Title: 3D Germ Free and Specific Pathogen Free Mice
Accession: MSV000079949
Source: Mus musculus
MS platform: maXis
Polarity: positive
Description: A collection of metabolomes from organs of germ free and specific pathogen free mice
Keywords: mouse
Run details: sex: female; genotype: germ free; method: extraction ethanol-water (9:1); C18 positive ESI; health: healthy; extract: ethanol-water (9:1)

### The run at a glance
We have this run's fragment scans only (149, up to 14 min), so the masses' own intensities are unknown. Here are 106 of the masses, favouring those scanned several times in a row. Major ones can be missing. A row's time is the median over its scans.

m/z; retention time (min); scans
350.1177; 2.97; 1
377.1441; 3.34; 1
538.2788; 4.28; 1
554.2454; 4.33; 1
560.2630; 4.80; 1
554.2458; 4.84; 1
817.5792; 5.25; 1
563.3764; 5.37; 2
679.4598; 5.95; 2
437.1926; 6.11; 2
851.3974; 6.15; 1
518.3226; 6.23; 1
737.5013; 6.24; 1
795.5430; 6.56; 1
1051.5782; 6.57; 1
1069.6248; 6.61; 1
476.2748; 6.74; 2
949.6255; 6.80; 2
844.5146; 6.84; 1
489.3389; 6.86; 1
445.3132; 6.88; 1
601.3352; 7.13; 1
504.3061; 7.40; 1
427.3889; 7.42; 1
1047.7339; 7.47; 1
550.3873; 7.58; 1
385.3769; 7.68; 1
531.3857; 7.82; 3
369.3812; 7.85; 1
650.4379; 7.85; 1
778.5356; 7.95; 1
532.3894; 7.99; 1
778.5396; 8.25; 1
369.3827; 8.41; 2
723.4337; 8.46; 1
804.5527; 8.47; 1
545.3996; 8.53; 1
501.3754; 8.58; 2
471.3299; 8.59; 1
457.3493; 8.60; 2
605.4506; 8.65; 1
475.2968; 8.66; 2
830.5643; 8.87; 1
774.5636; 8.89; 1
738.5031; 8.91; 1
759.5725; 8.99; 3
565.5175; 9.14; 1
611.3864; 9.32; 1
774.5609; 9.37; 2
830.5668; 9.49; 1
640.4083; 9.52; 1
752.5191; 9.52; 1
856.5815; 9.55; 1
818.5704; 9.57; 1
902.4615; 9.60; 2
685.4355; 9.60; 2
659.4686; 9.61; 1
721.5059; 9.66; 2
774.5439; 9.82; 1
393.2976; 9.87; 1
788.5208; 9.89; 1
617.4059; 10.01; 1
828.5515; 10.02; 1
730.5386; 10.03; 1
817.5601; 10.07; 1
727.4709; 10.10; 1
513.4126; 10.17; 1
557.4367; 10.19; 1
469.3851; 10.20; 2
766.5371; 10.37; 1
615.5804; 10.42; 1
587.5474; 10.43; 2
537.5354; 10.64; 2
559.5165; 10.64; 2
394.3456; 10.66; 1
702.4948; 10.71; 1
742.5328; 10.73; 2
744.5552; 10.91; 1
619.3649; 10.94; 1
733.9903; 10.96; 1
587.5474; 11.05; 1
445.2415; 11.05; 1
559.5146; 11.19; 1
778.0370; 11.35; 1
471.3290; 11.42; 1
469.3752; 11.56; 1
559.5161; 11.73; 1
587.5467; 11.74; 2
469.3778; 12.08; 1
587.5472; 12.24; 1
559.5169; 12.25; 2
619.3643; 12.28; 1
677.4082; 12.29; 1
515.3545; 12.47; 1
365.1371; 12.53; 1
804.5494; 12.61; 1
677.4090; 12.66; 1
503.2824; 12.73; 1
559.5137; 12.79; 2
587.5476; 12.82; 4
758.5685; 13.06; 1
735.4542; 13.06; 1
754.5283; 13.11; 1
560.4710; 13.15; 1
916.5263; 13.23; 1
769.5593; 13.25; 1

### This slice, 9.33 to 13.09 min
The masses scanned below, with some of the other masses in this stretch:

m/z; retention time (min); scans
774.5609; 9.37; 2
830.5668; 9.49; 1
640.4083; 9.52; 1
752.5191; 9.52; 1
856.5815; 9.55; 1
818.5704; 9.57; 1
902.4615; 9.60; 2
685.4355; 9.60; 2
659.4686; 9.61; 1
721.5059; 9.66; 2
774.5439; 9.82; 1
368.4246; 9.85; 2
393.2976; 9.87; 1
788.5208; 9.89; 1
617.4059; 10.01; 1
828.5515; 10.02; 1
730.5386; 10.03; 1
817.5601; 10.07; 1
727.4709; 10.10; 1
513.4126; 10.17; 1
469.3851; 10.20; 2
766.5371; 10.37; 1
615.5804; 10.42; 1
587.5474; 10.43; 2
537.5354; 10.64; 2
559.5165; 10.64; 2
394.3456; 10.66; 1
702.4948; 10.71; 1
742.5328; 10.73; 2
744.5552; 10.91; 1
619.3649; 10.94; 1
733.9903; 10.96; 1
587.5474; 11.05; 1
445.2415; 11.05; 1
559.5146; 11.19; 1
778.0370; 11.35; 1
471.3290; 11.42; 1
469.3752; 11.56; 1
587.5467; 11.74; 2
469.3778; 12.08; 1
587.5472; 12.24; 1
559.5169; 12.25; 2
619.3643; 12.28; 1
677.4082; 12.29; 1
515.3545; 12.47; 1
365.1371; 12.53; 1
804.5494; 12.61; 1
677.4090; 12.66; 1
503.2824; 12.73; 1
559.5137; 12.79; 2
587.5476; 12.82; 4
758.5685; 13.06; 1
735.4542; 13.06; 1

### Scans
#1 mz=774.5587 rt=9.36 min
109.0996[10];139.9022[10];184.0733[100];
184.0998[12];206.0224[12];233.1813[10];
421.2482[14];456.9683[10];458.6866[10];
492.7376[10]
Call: Tentatively the lipid PC 34:2;O (C42H80NO9P, [M+H]+). This scan alone may not settle the call. (p = 0.69).
Peak assignments: 421.2482 C24H38O4P+ | 184.0733 C5H15NO4P+

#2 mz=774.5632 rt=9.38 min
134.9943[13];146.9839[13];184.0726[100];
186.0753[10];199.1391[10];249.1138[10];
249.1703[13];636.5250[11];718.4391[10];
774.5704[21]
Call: Ion C42H81NO9P+, likely [M+H]+ of C42H80NO9P; structure open. (p = 0.74). Class: Glycerophospholipids.
Peak assignments: 774.5704 C42H81NO9P+ precursor | 636.5250 C39H73O4P+• | 249.1703 C12H25O5+ | 184.0726 C5H15NO4P+ | 146.9839 C4H4O4P+

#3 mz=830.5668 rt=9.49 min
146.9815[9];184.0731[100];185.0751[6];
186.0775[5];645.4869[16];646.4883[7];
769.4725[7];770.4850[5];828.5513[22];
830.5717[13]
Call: Probably PC 40:8, C48H80NO8P, as [M+H]+. (p = 0.74).
Peak assignments: 830.5717 C48H81NO8P+ precursor | 184.0731 C5H15NO4P+

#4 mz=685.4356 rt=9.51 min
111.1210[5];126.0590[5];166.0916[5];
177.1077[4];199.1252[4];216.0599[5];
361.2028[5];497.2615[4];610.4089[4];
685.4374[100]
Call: Ion formula C42H63NaO4P+; adduct and structure open. This ion alone may not settle the call.

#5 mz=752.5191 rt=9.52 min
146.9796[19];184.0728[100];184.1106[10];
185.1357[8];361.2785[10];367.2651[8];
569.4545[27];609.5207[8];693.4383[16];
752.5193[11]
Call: Probably PC 34:5, C42H74NO8P, as [M+H]+. (p = 0.74).
Peak assignments: 752.5193 C42H75NO8P+ precursor | 609.5207 C41H69O3+ | 367.2651 C25H35O2+ | 184.1106 C6H19NO3P+ | 184.0728 C5H15NO4P+

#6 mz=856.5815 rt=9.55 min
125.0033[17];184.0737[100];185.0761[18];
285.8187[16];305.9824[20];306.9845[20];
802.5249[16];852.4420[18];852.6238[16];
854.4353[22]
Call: Fragments are those of a phosphatidylcholine. Mass fits PC 42:9, C50H82NO8P, as [M+H]+. Only the total of carbons and double bonds is known.
Peak assignments: 802.5249 C50H75O6P+• | 184.0737 C5H15NO4P+

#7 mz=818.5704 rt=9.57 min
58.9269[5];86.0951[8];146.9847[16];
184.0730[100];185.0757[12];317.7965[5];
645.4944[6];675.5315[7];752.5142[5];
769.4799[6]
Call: Ion C47H81NO8P+, likely [M+H]+ of C47H80NO8P; structure open. (p = 0.81). Class: Glycerophospholipids.
Peak assignments: 184.0730 C5H15NO4P+ | 146.9847 C4H4O4P+

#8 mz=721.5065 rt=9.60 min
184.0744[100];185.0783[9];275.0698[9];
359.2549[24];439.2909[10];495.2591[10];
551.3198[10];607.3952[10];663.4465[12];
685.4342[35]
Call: No confident match or formula.

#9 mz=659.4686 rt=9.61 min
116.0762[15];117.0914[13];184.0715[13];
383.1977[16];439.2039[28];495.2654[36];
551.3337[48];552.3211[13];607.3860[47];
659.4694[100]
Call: Best ion formula, uncertain: C34H68NaO10+. This ion alone may not settle the call. Some main peaks are unassigned, so the spectrum may be mixed.

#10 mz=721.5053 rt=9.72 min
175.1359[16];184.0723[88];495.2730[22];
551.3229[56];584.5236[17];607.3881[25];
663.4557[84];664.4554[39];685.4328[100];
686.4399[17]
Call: Best ion formula, uncertain: C44H70N2O4P+. This ion alone may not settle the call.

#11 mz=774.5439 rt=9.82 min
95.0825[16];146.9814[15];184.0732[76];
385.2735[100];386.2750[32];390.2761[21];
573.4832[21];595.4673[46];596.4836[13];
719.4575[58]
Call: Ion formula C45H77NO7P+; adduct and structure open. (p = 0.90). Class: Glycerophospholipids.
Peak assignments: 390.2761 C20H41NO4P+ | 184.0732 C5H15NO4P+

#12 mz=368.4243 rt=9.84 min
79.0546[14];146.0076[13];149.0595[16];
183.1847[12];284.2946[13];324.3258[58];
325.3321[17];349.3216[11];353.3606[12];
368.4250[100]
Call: Best ion formula, uncertain: C25H54N+. This scan alone may not settle the call. Some main peaks are unassigned, so the spectrum may be mixed.

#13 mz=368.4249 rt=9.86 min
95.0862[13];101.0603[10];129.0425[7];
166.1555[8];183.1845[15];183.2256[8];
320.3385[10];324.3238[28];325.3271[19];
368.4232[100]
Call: Best ion formula, uncertain: C25H54N+.

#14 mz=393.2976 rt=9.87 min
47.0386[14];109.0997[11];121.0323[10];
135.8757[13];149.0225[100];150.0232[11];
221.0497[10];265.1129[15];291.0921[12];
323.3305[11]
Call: Ion formula C22H42NaO4+; adduct and structure open. This scan alone may not settle the call.

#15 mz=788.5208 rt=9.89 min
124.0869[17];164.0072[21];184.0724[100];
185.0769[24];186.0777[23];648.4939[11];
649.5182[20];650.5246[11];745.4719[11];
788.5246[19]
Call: Best ion formula, uncertain: C45H75NO8P+. (p = 0.74). Class: Glycerophospholipids.
Peak assignments: 788.5246 C45H75NO8P+ precursor | 745.4719 C42H68NO8P+• | 649.5182 C43H69O4+ | 184.0724 C5H15NO4P+

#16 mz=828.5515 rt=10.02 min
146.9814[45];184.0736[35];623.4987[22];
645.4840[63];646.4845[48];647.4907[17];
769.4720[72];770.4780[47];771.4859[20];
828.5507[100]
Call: Ion formula C46H80NNaO8P+; adduct and structure open. (p = 0.98). Class: Glycerophospholipids.
Peak assignments: 828.5507 C46H80NNaO8P+ precursor | 146.9814 C2H5NaO4P+

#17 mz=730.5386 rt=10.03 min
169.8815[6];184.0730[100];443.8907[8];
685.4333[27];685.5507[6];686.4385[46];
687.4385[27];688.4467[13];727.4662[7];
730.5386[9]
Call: Probably PC 32:2, C40H76NO8P, as [M+H]+. Some main peaks are unassigned, so the spectrum may be mixed.

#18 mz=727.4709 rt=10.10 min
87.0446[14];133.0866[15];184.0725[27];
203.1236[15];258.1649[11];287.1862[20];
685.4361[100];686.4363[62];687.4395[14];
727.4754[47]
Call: Small ions: 133.0866 C6H13O3+, 87.0446 C4H7O2+.

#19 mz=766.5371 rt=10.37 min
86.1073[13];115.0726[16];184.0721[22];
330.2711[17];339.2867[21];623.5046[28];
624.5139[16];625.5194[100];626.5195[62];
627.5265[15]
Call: Ion formula C43H77NO8P+; adduct and structure open. (p = 0.99).
Peak assignments: 625.5194 C41H69O4+ | 624.5139 C37H71NO4P+

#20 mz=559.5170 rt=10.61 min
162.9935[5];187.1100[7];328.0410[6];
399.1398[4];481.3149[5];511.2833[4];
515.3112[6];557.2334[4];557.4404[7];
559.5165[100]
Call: Best ion formula, uncertain: C34H68N2NaO2+. This ion alone may not settle the call.

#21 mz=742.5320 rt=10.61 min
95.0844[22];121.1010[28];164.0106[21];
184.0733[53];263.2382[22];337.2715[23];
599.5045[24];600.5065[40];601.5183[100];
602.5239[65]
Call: Small ions: 121.1010 C9H13+.

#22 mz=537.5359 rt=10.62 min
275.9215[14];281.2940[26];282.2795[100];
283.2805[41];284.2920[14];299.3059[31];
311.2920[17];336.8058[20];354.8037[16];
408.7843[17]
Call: Best ion formula, uncertain: C34H69N2O2+. Some main peaks are unassigned, so the spectrum may be mixed.

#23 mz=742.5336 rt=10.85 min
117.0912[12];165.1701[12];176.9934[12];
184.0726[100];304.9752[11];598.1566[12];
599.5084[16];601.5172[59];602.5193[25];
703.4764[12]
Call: Best ion formula, uncertain: C41H77NO8P+. (p = 0.74). Class: Glycerophospholipids.
Peak assignments: 601.5172 C39H69O4+ | 184.0726 C5H15NO4P+ | 117.0912 C6H13O2+

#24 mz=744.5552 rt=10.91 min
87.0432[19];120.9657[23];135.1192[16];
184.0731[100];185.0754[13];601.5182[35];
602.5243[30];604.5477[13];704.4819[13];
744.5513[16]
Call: Best ion formula, uncertain: C41H79NO8P+. (p = 0.74). Class: Glycerophospholipids.
Peak assignments: 744.5513 C41H79NO8P+ precursor | 602.5243 C35H73NO4P+ | 601.5182 C39H69O4+ | 184.0731 C5H15NO4P+ | 87.0432 C4H7O2+

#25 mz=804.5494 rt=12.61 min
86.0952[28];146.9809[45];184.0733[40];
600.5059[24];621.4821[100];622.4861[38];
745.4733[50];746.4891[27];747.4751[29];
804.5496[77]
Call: Ion C44H80NNaO8P+, likely [M+Na]+ of C44H80NO8P; structure open. (p = 0.90).
Peak assignments: 804.5496 C44H80NNaO8P+ precursor | 746.4891 C41H72NaO8P+• | 745.4733 C41H71NaO8P+ loss of C3H9N | 600.5059 C33H72NNaO4P+ | 146.9809 C2H5NaO4P+

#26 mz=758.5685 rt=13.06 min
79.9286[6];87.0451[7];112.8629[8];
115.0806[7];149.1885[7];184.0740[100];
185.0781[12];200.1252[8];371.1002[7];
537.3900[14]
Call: Ion C42H81NO8P+, likely [M+H]+ of C42H80NO8P; structure open. (p = 1.00). Class: Glycerophospholipids.
Peak assignments: 537.3900 C28H58O7P+ | 184.0740 C5H15NO4P+

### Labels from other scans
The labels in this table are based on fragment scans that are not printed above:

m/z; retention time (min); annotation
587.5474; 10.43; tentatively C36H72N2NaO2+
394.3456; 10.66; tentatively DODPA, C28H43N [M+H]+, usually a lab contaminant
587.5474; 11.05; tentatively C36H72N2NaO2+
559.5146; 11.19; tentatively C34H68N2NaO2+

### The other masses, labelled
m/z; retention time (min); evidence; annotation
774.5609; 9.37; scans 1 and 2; tentatively PC 34:2;O, C42H80NO9P [M+H]+
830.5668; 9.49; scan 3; likely PC 40:8, C48H80NO8P [M+H]+
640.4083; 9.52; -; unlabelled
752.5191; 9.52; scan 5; likely PC 34:5, C42H74NO8P [M+H]+
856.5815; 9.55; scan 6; PC 42:9, C50H82NO8P [M+H]+
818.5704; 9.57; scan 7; probably C47H80NO8P [M+H]+
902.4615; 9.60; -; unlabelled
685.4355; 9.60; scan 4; probably C42H63NaO4P+
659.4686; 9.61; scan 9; tentatively C34H68NaO10+ (the spectrum may be mixed)
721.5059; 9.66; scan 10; tentatively C44H70N2O4P+
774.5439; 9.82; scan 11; C45H77NO7P+
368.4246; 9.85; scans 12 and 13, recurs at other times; tentatively C25H54N+ (the spectrum may be mixed) (perhaps background, or a peak's tail)
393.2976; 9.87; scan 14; probably C22H42NaO4+
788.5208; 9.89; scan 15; tentatively C45H75NO8P+
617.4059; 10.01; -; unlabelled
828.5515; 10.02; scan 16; C46H80NNaO8P+
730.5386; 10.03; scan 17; likely PC 32:2, C40H76NO8P [M+H]+ (the spectrum may be mixed)
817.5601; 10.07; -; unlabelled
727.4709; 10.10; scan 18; unlabelled
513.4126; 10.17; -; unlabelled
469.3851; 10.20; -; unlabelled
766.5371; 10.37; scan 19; C43H77NO8P+
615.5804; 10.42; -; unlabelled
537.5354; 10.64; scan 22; tentatively C34H69N2O2+ (the spectrum may be mixed)
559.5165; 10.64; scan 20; tentatively C34H68N2NaO2+
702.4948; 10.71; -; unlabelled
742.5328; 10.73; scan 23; tentatively C41H77NO8P+
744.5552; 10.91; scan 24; tentatively C41H79NO8P+
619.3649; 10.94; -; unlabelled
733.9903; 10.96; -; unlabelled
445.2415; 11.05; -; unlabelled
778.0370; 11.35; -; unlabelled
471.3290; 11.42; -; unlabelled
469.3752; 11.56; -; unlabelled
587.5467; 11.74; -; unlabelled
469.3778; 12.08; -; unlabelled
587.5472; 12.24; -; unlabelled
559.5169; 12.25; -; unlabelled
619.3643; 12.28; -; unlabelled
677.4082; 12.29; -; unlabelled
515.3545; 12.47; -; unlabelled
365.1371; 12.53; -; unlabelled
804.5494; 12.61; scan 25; probably C44H80NO8P [M+Na]+
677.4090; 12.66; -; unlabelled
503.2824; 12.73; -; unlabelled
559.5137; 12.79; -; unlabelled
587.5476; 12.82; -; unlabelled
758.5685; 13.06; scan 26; probably C42H80NO8P [M+H]+
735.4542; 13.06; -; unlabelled